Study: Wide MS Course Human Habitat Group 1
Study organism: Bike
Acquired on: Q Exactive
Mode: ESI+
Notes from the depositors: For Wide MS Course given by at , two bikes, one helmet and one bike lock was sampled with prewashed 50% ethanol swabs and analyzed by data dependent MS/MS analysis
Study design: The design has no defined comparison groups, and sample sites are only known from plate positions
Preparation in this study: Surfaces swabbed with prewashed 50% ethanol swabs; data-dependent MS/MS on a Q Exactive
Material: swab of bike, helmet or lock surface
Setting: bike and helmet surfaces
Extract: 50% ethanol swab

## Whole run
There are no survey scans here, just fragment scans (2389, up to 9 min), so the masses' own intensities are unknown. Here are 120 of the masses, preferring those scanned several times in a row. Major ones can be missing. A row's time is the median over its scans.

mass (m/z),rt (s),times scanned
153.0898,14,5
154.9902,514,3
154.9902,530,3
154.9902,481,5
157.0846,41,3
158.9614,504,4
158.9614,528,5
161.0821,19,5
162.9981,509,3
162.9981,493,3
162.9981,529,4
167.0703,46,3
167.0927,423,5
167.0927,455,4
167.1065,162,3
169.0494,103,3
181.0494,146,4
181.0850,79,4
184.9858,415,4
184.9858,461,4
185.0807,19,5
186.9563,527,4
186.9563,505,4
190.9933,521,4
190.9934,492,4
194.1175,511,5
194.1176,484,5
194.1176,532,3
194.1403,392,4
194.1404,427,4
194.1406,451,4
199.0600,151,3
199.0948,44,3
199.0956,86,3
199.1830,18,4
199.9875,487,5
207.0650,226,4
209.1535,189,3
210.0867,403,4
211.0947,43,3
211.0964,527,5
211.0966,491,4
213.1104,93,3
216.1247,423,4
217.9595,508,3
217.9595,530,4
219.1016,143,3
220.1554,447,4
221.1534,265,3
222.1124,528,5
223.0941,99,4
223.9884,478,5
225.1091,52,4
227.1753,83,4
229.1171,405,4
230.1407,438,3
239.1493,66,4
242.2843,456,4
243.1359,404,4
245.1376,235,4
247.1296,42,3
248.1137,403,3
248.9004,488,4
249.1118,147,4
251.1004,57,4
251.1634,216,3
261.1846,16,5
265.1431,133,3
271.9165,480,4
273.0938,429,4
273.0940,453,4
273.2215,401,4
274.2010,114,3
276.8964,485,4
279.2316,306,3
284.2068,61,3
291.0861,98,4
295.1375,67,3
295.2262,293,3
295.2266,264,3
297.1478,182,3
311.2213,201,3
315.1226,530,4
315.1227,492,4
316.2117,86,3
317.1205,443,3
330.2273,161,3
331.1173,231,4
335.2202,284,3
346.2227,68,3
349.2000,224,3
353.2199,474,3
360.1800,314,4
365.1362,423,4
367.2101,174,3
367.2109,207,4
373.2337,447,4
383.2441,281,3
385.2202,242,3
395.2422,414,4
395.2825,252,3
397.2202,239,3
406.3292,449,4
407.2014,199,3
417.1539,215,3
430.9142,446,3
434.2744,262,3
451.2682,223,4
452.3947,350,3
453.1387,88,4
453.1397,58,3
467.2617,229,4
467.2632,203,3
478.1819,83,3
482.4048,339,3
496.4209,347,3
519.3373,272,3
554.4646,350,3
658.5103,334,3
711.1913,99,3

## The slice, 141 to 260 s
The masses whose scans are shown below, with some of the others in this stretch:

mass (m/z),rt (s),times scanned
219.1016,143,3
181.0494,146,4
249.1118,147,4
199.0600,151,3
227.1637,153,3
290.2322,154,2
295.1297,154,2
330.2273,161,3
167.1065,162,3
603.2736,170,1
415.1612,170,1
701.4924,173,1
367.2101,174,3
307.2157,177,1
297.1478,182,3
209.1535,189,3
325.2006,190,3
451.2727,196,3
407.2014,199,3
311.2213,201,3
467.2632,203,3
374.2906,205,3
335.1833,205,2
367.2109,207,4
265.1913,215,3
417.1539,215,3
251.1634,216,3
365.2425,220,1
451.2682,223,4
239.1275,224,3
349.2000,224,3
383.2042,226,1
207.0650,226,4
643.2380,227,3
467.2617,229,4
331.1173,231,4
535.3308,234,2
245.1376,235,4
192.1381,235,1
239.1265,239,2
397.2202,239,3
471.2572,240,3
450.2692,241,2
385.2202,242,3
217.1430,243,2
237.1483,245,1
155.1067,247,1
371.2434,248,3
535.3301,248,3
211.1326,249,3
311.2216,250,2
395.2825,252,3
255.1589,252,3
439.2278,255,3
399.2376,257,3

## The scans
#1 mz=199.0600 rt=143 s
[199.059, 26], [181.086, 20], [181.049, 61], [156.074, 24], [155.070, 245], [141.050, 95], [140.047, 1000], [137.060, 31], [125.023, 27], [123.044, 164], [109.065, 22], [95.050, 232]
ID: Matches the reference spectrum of Syringic acid. Formula C9H10O5, ion [M+H]+, structure COc1cc(C(=O)O)cc(OC)c1O.
Peaks:
199.059 C9H11O5+ precursor
181.049 C9H9O4+ (H2O lost)
155.070 C8H11O3+ (CO2 lost)
140.047 C7H8O3+•
137.060 C8H9O2+ (CH2O3 lost)
125.023 C6H5O3+ (C3H6O2 lost)
123.044 C7H7O2+ (C2H4O3 lost)
95.050 C6H7O+

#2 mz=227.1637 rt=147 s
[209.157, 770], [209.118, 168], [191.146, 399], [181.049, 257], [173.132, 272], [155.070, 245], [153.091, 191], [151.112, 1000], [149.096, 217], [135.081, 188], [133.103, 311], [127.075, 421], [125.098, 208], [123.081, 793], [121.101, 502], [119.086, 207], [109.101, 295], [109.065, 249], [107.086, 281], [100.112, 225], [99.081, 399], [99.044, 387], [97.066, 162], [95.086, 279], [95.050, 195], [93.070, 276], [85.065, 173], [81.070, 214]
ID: C13H23O3+; most likely C13H22O3 as [M+H]+. No structure assigned.
Peaks:
173.132 C13H17+ (3 H2O lost)
155.070 C8H11O3+ (C5H12 lost)
153.091 C9H13O2+ (C4H10O lost)
151.112 C10H15O+ (C3H8O2 lost)
149.096 C10H13O+
127.075 C7H11O2+
121.101 C9H13+
119.086 C9H11+
109.101 C8H13+
109.065 C7H9O+
107.086 C8H11+
99.081 C6H11O+
99.044 C5H7O2+
95.086 C7H11+
95.050 C6H7O+
93.070 C7H9+
85.065 C5H9O+
81.070 C6H9+

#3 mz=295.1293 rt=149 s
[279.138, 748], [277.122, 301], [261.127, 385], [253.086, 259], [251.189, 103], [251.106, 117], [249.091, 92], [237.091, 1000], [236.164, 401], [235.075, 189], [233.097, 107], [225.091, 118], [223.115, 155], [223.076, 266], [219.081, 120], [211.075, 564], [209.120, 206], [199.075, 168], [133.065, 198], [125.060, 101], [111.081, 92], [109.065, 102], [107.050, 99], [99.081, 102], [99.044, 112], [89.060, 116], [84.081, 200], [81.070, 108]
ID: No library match. Formula: undetermined. Low-mass fragments fit 125.060 C7H9O2+, 111.081 C7H11O+, 109.065 C7H9O+, 107.050 C7H7O+, 99.081 C6H11O+, 99.044 C5H7O2+, 89.060 C4H9O2+, 84.081 C5H10N+, 81.070 C6H9+. Often a marker: 84.081 (lysine or pipecolate immonium); isomers are possible.

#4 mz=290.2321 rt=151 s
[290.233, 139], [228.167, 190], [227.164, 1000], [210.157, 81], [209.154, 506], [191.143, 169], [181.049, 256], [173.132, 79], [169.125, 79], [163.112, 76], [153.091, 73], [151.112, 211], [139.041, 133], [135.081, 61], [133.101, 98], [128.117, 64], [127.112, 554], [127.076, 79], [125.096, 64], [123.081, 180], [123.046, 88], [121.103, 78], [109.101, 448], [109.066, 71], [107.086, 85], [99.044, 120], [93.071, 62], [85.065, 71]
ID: C15H32NO4+; most likely C15H28O4 as [M+NH4]+. No structure assigned.
Peaks:
290.233 C15H32NO4+ precursor
227.164 C13H23O3+
209.154 C13H21O2+
191.143 C13H19O+
173.132 C13H17+
153.091 C9H13O2+
151.112 C10H15O+
133.101 C10H13+
127.112 C8H15O+
127.076 C7H11O2+
109.101 C8H13+
107.086 C8H11+
99.044 C5H7O2+
85.065 C5H9O+

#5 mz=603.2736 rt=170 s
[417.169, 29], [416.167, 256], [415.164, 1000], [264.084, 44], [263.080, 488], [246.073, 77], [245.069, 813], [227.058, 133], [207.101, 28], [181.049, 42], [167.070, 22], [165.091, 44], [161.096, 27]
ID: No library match. Tentative formulas, best first: C31H43N2O8S+, score 0.21.

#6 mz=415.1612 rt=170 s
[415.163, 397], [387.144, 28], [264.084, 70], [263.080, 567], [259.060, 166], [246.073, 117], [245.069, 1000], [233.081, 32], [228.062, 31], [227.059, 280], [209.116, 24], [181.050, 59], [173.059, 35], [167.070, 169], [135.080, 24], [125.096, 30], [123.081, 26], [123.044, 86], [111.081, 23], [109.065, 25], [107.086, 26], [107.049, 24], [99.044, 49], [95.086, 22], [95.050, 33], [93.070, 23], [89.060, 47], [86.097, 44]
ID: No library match. Tentative formulas, best first: C20H23N4O6+, score 0.50. Low-mass fragments fit 123.044 C7H7O2+.

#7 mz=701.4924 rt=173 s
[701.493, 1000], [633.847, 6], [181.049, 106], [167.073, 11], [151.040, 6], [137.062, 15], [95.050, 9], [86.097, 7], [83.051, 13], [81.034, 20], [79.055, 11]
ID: [M+Na]+ of C36H66N6O6; a weak lead is O=C1CCCCC(=O)NCCCCCCNC(=O)CCCCC(=O)NCCCCCCNC(=O)CCCCC(=O)NCCCCCCN1 or something close to it. This ion alone may not settle the call.
Peaks:
701.493 C36H66N6NaO6+ precursor
167.073 C12H9N+•
95.050 C6H7O+
86.097 C5H12N+
81.034 C5H5O+

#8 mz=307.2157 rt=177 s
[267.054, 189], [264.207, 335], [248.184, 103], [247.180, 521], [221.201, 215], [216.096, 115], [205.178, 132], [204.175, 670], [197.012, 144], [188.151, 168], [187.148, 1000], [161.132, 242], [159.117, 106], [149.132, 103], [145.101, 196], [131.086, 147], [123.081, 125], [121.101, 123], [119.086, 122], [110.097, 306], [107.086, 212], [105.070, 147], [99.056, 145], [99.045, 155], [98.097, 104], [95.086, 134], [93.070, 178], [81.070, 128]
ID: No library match. Formula: undetermined. Low-mass fragments fit 161.132 C12H17+, 159.117 C12H15+, 149.132 C11H17+, 145.101 C11H13+, 131.086 C10H11+, 121.101 C9H13+, 119.086 C9H11+, 110.097 C7H12N+, 107.086 C8H11+, 105.070 C8H9+, 99.056 C4H7N2O+, 99.045 C5H7O2+, 98.097 C6H12N+, 95.086 C7H11+, 93.070 C7H9+, 81.070 C6H9+.

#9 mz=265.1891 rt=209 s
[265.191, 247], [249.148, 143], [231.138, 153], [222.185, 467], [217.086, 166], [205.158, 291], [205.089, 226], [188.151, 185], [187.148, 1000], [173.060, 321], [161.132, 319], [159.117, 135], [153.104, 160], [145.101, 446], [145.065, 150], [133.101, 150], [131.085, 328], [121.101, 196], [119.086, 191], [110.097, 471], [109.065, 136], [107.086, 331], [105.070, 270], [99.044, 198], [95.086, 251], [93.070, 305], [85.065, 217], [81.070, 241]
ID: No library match. Formula: undetermined. Low-mass fragments fit 161.132 C12H17+, 159.117 C12H15+, 145.101 C11H13+, 133.101 C10H13+, 131.085 C10H11+, 110.097 C7H12N+, 99.044 C5H7O2+, 95.086 C7H11+, 85.065 C5H9O+, 81.070 C6H9+.

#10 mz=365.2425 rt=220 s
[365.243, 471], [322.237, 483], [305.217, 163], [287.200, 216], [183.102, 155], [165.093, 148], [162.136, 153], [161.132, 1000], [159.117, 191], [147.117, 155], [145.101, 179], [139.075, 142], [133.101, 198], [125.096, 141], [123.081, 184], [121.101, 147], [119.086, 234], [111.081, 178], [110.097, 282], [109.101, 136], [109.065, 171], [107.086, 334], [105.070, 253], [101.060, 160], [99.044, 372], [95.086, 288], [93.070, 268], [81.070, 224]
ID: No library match. Tentative formulas, best first: C20H33N2O4+, score 0.56. Top candidate: [M+H]+ of C20H32N2O4. Assuming C20H33N2O4+: assigned product ions: 322.237 C19H32NO3+, 287.200 C19H27O2+, 183.102 C10H15O3+, 161.132 C12H17+, 159.117 C12H15+, 147.117 C11H15+, 145.101 C11H13+, 139.075 C8H11O2+, 133.101 C10H13+, 121.101 C9H13+, 119.086 C9H11+, 111.081 C7H11O+, 110.097 C7H12N+, 109.101 C8H13+, 109.065 C7H9O+, 107.086 C8H11+, 105.070 C8H9+, 101.060 C5H9O2+, 99.044 C5H7O2+, 95.086 C7H11+, 93.070 C7H9+, 81.070 C6H9+. Losses from the precursor: HNCO to 322.237.

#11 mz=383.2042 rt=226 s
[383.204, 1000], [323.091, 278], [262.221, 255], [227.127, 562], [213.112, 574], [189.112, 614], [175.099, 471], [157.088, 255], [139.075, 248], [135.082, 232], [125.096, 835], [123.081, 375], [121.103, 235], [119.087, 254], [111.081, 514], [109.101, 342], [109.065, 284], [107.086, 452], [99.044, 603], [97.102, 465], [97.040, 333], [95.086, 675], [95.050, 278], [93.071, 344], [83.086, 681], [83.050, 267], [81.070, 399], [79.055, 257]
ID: [M+Na]+ of C18H32O7; best candidate, uncertain: Tributyl citrate, CCCCOC(=O)CC(O)(CC(=O)OCCCC)C(=O)OCCCC. This spectrum alone may not be enough to confirm it.
Chance of each structure for C18H32O7 [M+Na]+:
Tributyl citrate, CCCCOC(=O)CC(O)(CC(=O)OCCCC)C(=O)OCCCC (0.53)
not listed (0.47)
Peaks:
383.204 C18H32NaO7+ precursor
227.127 C12H19O4+
213.112 C11H17O4+
189.112 C9H17O4+
139.075 C8H11O2+
111.081 C7H11O+
109.101 C8H13+
109.065 C7H9O+
107.086 C8H11+
99.044 C5H7O2+
97.102 C7H13+
95.086 C7H11+
95.050 C6H7O+
83.086 C6H11+
83.050 C5H7O+
81.070 C6H9+
79.055 C6H7+

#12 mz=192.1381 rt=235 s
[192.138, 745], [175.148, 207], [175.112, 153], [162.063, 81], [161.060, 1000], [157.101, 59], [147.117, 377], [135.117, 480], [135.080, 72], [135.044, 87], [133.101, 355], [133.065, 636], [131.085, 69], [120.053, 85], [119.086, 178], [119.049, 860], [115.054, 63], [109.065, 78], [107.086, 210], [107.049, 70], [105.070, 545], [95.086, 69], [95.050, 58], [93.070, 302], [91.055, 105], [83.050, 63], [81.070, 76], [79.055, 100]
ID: Composition C12H18NO+; not identified further.
Peaks:
192.138 C12H18NO+ precursor
175.112 C12H15O+ (NH3 lost)
157.101 C12H13+ (H2O + NH3 lost)
147.117 C11H15+ (CH3NO lost)
135.117 C10H15+ (C2H3NO lost)
133.101 C10H13+ (C2H5NO lost)
133.065 C9H9O+ (C3H9N lost)
131.085 C10H11+ (C2H7NO lost)
119.086 C9H11+ (C3H7NO lost)
119.049 C8H7O+ (C4H11N lost)
115.054 C9H7+
109.065 C7H9O+ (C5H9N lost)
107.086 C8H11+ (C4H7NO lost)
107.049 C7H7O+ (C5H11N lost)
105.070 C8H9+ (C4H9NO lost)
95.086 C7H11+ (C5H7NO lost)
95.050 C6H7O+ (C6H11N lost)
93.070 C7H9+ (C5H9NO lost)
91.055 C7H7+
83.050 C5H7O+
81.070 C6H9+
79.055 C6H7+

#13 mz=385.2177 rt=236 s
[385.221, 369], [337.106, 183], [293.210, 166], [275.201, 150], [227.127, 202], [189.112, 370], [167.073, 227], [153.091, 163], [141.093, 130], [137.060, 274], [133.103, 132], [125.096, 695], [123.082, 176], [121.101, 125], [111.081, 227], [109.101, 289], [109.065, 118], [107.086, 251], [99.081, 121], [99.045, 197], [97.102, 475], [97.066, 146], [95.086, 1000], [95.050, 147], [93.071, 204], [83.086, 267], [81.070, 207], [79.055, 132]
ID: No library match. Formula: undetermined. Low-mass fragments fit 121.101 C9H13+, 111.081 C7H11O+, 109.101 C8H13+, 109.065 C7H9O+, 107.086 C8H11+, 99.081 C6H11O+, 97.102 C7H13+, 95.086 C7H11+, 95.050 C6H7O+, 83.086 C6H11+, 81.070 C6H9+, 79.055 C6H7+.

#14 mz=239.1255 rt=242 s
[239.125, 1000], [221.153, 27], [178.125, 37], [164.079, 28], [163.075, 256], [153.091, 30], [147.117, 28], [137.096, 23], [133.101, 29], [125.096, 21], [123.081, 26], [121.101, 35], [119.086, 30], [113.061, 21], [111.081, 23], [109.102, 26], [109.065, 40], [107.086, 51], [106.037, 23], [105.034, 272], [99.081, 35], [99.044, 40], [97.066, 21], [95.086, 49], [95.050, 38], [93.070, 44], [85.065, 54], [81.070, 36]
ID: C11H20NaO4+; most likely C11H20O4 as [M+Na]+. No structure assigned. This ion alone may not settle the call.
Peaks:
239.125 C11H20NaO4+ precursor
153.091 C9H13O2+
147.117 C11H15+
137.096 C9H13O+
133.101 C10H13+
121.101 C9H13+
119.086 C9H11+
111.081 C7H11O+
109.102 C8H13+
109.065 C7H9O+
107.086 C8H11+
105.034 C7H5O+
99.081 C6H11O+
99.044 C5H7O2+
95.086 C7H11+
95.050 C6H7O+
93.070 C7H9+
85.065 C5H9O+
81.070 C6H9+

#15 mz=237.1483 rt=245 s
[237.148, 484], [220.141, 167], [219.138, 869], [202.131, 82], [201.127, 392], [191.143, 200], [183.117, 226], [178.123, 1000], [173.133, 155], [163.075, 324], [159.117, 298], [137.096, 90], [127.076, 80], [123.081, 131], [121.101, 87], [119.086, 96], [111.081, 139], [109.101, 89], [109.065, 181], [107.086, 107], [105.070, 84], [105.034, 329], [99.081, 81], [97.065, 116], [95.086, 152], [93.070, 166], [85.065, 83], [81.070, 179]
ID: C14H21O3+; most likely C14H20O3 as [M+H]+. No structure assigned.
Peaks:
237.148 C14H21O3+ precursor
219.138 C14H19O2+ (H2O lost)
201.127 C14H17O+ (2 H2O lost)
191.143 C13H19O+ (CH2O2 lost)
183.117 C14H15+ (3 H2O lost)
173.133 C13H17+ (CH2O2 + H2O lost)
163.075 C10H11O2+ (C4H10O lost)
159.117 C12H15+ (C2H6O3 lost)
137.096 C9H13O+
127.076 C7H11O2+
121.101 C9H13+
119.086 C9H11+
111.081 C7H11O+
109.101 C8H13+
109.065 C7H9O+
107.086 C8H11+
105.070 C8H9+
105.034 C7H5O+
99.081 C6H11O+
97.065 C6H9O+
95.086 C7H11+
93.070 C7H9+
85.065 C5H9O+
81.070 C6H9+

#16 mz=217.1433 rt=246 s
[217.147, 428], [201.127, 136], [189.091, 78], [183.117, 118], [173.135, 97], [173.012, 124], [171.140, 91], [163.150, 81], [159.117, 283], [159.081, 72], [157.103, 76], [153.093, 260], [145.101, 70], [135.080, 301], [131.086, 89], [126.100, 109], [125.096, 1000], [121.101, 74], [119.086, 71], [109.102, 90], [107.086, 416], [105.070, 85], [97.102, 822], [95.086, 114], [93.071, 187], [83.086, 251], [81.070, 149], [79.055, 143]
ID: Composition C11H21O4+; not identified further.
Peaks:
145.101 C11H13+
131.086 C10H11+
121.101 C9H13+
119.086 C9H11+
109.102 C8H13+
107.086 C8H11+
105.070 C8H9+
97.102 C7H13+
95.086 C7H11+
83.086 C6H11+
81.070 C6H9+
79.055 C6H7+

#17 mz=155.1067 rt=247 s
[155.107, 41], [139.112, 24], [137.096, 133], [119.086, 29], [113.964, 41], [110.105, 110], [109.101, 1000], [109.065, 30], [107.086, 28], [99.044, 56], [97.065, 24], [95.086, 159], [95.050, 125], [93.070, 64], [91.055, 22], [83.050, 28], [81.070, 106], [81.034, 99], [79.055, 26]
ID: Composition C9H15O2+; not identified further.
Peaks:
155.107 C9H15O2+ precursor
137.096 C9H13O+ (H2O lost)
109.101 C8H13+ (CH2O2 lost)
99.044 C5H7O2+ (C4H8 lost)
95.086 C7H11+ (C2H4O2 lost)
95.050 C6H7O+ (C3H8O lost)
93.070 C7H9+ (C2H6O2 lost)
81.070 C6H9+ (C3H6O2 lost)
81.034 C5H5O+ (C4H10O lost)

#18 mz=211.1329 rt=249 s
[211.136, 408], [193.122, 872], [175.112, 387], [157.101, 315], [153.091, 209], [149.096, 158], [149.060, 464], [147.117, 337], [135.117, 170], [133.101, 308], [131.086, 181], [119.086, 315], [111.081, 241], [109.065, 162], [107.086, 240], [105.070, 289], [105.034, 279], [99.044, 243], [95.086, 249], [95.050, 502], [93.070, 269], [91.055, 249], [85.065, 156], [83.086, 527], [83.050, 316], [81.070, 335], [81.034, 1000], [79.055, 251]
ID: Composition C12H19O3+; not identified further.
Peaks:
193.122 C12H17O2+ (H2O lost)
175.112 C12H15O+ (2 H2O lost)
157.101 C12H13+ (3 H2O lost)
153.091 C9H13O2+ (C3H6O lost)
149.096 C10H13O+ (C2H6O2 lost)
149.060 C9H9O2+
147.117 C11H15+ (CH2O2 + H2O lost)
135.117 C10H15+ (C2H4O3 lost)
133.101 C10H13+ (C2H6O3 lost)
131.086 C10H11+
119.086 C9H11+ (C3H8O3 lost)
111.081 C7H11O+
109.065 C7H9O+
107.086 C8H11+
105.070 C8H9+
105.034 C7H5O+
99.044 C5H7O2+
95.086 C7H11+
95.050 C6H7O+
93.070 C7H9+
91.055 C7H7+
85.065 C5H9O+
83.086 C6H11+
83.050 C5H7O+
81.070 C6H9+
81.034 C5H5O+
79.055 C6H7+

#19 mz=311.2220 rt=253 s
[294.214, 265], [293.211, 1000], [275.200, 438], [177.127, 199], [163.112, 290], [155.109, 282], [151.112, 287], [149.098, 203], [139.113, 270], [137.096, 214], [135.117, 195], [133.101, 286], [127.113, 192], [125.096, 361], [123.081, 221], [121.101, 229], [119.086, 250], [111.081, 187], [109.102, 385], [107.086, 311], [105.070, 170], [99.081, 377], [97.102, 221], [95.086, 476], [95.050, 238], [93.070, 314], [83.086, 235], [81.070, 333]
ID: Composition C18H31O4+; not identified further.
Peaks:
293.211 C18H29O3+ (H2O lost)
275.200 C18H27O2+ (2 H2O lost)
177.127 C12H17O+
163.112 C11H15O+
151.112 C10H15O+
137.096 C9H13O+
135.117 C10H15+
133.101 C10H13+
121.101 C9H13+
119.086 C9H11+
111.081 C7H11O+
109.102 C8H13+
107.086 C8H11+
105.070 C8H9+
99.081 C6H11O+
97.102 C7H13+
95.086 C7H11+
95.050 C6H7O+
93.070 C7H9+
83.086 C6H11+
81.070 C6H9+

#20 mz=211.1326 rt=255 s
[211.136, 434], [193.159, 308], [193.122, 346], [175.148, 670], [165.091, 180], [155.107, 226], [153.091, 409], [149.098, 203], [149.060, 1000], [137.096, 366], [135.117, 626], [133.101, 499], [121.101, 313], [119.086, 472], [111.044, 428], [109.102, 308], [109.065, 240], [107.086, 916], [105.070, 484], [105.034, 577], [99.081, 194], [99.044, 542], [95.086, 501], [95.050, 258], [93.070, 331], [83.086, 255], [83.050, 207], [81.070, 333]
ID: C12H19O3+; most likely C12H18O3 as [M+H]+. No structure assigned.
Peaks:
193.122 C12H17O2+ (H2O lost)
165.091 C10H13O2+ (C2H6O lost)
155.107 C9H15O2+ (C3H4O lost)
153.091 C9H13O2+ (C3H6O lost)
149.060 C9H9O2+
137.096 C9H13O+ (C3H6O2 lost)
135.117 C10H15+ (C2H4O3 lost)
133.101 C10H13+ (C2H6O3 lost)
121.101 C9H13+ (C3H6O3 lost)
119.086 C9H11+ (C3H8O3 lost)
111.044 C6H7O2+
109.102 C8H13+
109.065 C7H9O+
107.086 C8H11+
105.070 C8H9+
105.034 C7H5O+
99.081 C6H11O+
99.044 C5H7O2+
95.086 C7H11+
95.050 C6H7O+
93.070 C7H9+
83.086 C6H11+
83.050 C5H7O+
81.070 C6H9+

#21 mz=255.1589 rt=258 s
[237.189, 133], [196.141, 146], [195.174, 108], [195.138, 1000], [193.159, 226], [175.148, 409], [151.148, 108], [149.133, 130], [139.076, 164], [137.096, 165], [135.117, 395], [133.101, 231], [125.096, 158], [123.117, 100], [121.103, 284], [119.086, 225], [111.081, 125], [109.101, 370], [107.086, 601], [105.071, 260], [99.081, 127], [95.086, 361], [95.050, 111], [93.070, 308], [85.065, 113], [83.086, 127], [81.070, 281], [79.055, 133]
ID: C14H23O4+; most likely C14H22O4 as [M+H]+. No structure assigned.
Chance of each structure for C14H22O4 [M+H]+:
[(2E,6E)-8-acetyloxy-3,7-dimethylocta-2,6-dienyl] acetate, CC(=O)OCC=C(C)CCC=C(C)COC(C)=O (0.05)
[(2E)-4-acetyloxy-2,5,5-trimethylhepta-2,6-dienyl] acetate, C=CC(C)(C)C(C=C(C)COC(C)=O)OC(C)=O (0.04)
[(2E)-1-acetyloxy-3,7-dimethylocta-2,6-dienyl] acetate, CC(=O)OC(C=C(C)CCC=C(C)C)OC(C)=O (0.03)
not listed (0.88)
Peaks:
195.138 C12H19O2+ (C2H4O2 lost)
193.159 C13H21O+ (CH2O3 lost)
175.148 C13H19+ (CH4O4 lost)
151.148 C11H19+
149.133 C11H17+
139.076 C8H11O2+
137.096 C9H13O+
135.117 C10H15+
133.101 C10H13+
123.117 C9H15+
119.086 C9H11+
111.081 C7H11O+
109.101 C8H13+
107.086 C8H11+
99.081 C6H11O+
95.086 C7H11+
95.050 C6H7O+
93.070 C7H9+
85.065 C5H9O+
83.086 C6H11+
81.070 C6H9+
79.055 C6H7+

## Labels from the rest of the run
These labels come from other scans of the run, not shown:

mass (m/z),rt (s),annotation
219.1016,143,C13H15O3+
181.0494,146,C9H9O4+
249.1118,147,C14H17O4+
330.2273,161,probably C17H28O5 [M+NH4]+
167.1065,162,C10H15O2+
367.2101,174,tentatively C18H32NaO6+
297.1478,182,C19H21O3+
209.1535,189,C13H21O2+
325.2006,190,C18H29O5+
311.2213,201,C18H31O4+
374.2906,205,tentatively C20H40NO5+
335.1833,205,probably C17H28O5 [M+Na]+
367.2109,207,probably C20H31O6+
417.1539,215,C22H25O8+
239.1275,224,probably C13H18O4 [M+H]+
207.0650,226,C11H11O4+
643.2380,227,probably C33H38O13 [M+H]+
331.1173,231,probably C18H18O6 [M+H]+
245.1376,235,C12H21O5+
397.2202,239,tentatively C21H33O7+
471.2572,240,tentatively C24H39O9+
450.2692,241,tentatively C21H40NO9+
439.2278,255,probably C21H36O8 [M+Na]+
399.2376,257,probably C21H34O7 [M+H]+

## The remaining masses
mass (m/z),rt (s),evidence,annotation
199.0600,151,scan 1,"putatively Syringic acid, C9H10O5 [M+H]+"
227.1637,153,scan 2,probably C13H22O3 [M+H]+
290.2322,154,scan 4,probably C15H28O4 [M+NH4]+
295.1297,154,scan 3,not assigned
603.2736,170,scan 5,not assigned
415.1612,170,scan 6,not assigned
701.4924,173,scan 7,"tentatively O=C1CCCCC(=O)NCCCCCCNC(=O)CCCCC(=O)NCCCCCCNC(=O)CCCCC(=O)NCCCCCCN1 or an isomer, C36H66N6O6 [M+Na]+, usually a lab contaminant"
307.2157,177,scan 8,not assigned
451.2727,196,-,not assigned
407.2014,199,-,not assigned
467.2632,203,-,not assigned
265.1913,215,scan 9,not assigned
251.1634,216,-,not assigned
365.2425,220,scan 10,not assigned
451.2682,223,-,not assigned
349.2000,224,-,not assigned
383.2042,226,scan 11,"tentatively Tributyl citrate, C18H32O7 [M+Na]+, usually a lab contaminant"
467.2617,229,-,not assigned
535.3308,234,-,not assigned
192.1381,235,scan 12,C12H18NO+
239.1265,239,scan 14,probably C11H20O4 [M+Na]+
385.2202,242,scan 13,not assigned
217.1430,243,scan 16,C11H21O4+
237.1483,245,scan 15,probably C14H20O3 [M+H]+
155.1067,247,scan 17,C9H15O2+
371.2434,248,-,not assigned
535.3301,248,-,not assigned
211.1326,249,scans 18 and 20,probably C12H18O3 [M+H]+
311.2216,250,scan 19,C18H31O4+
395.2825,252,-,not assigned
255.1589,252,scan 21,probably C14H22O4 [M+H]+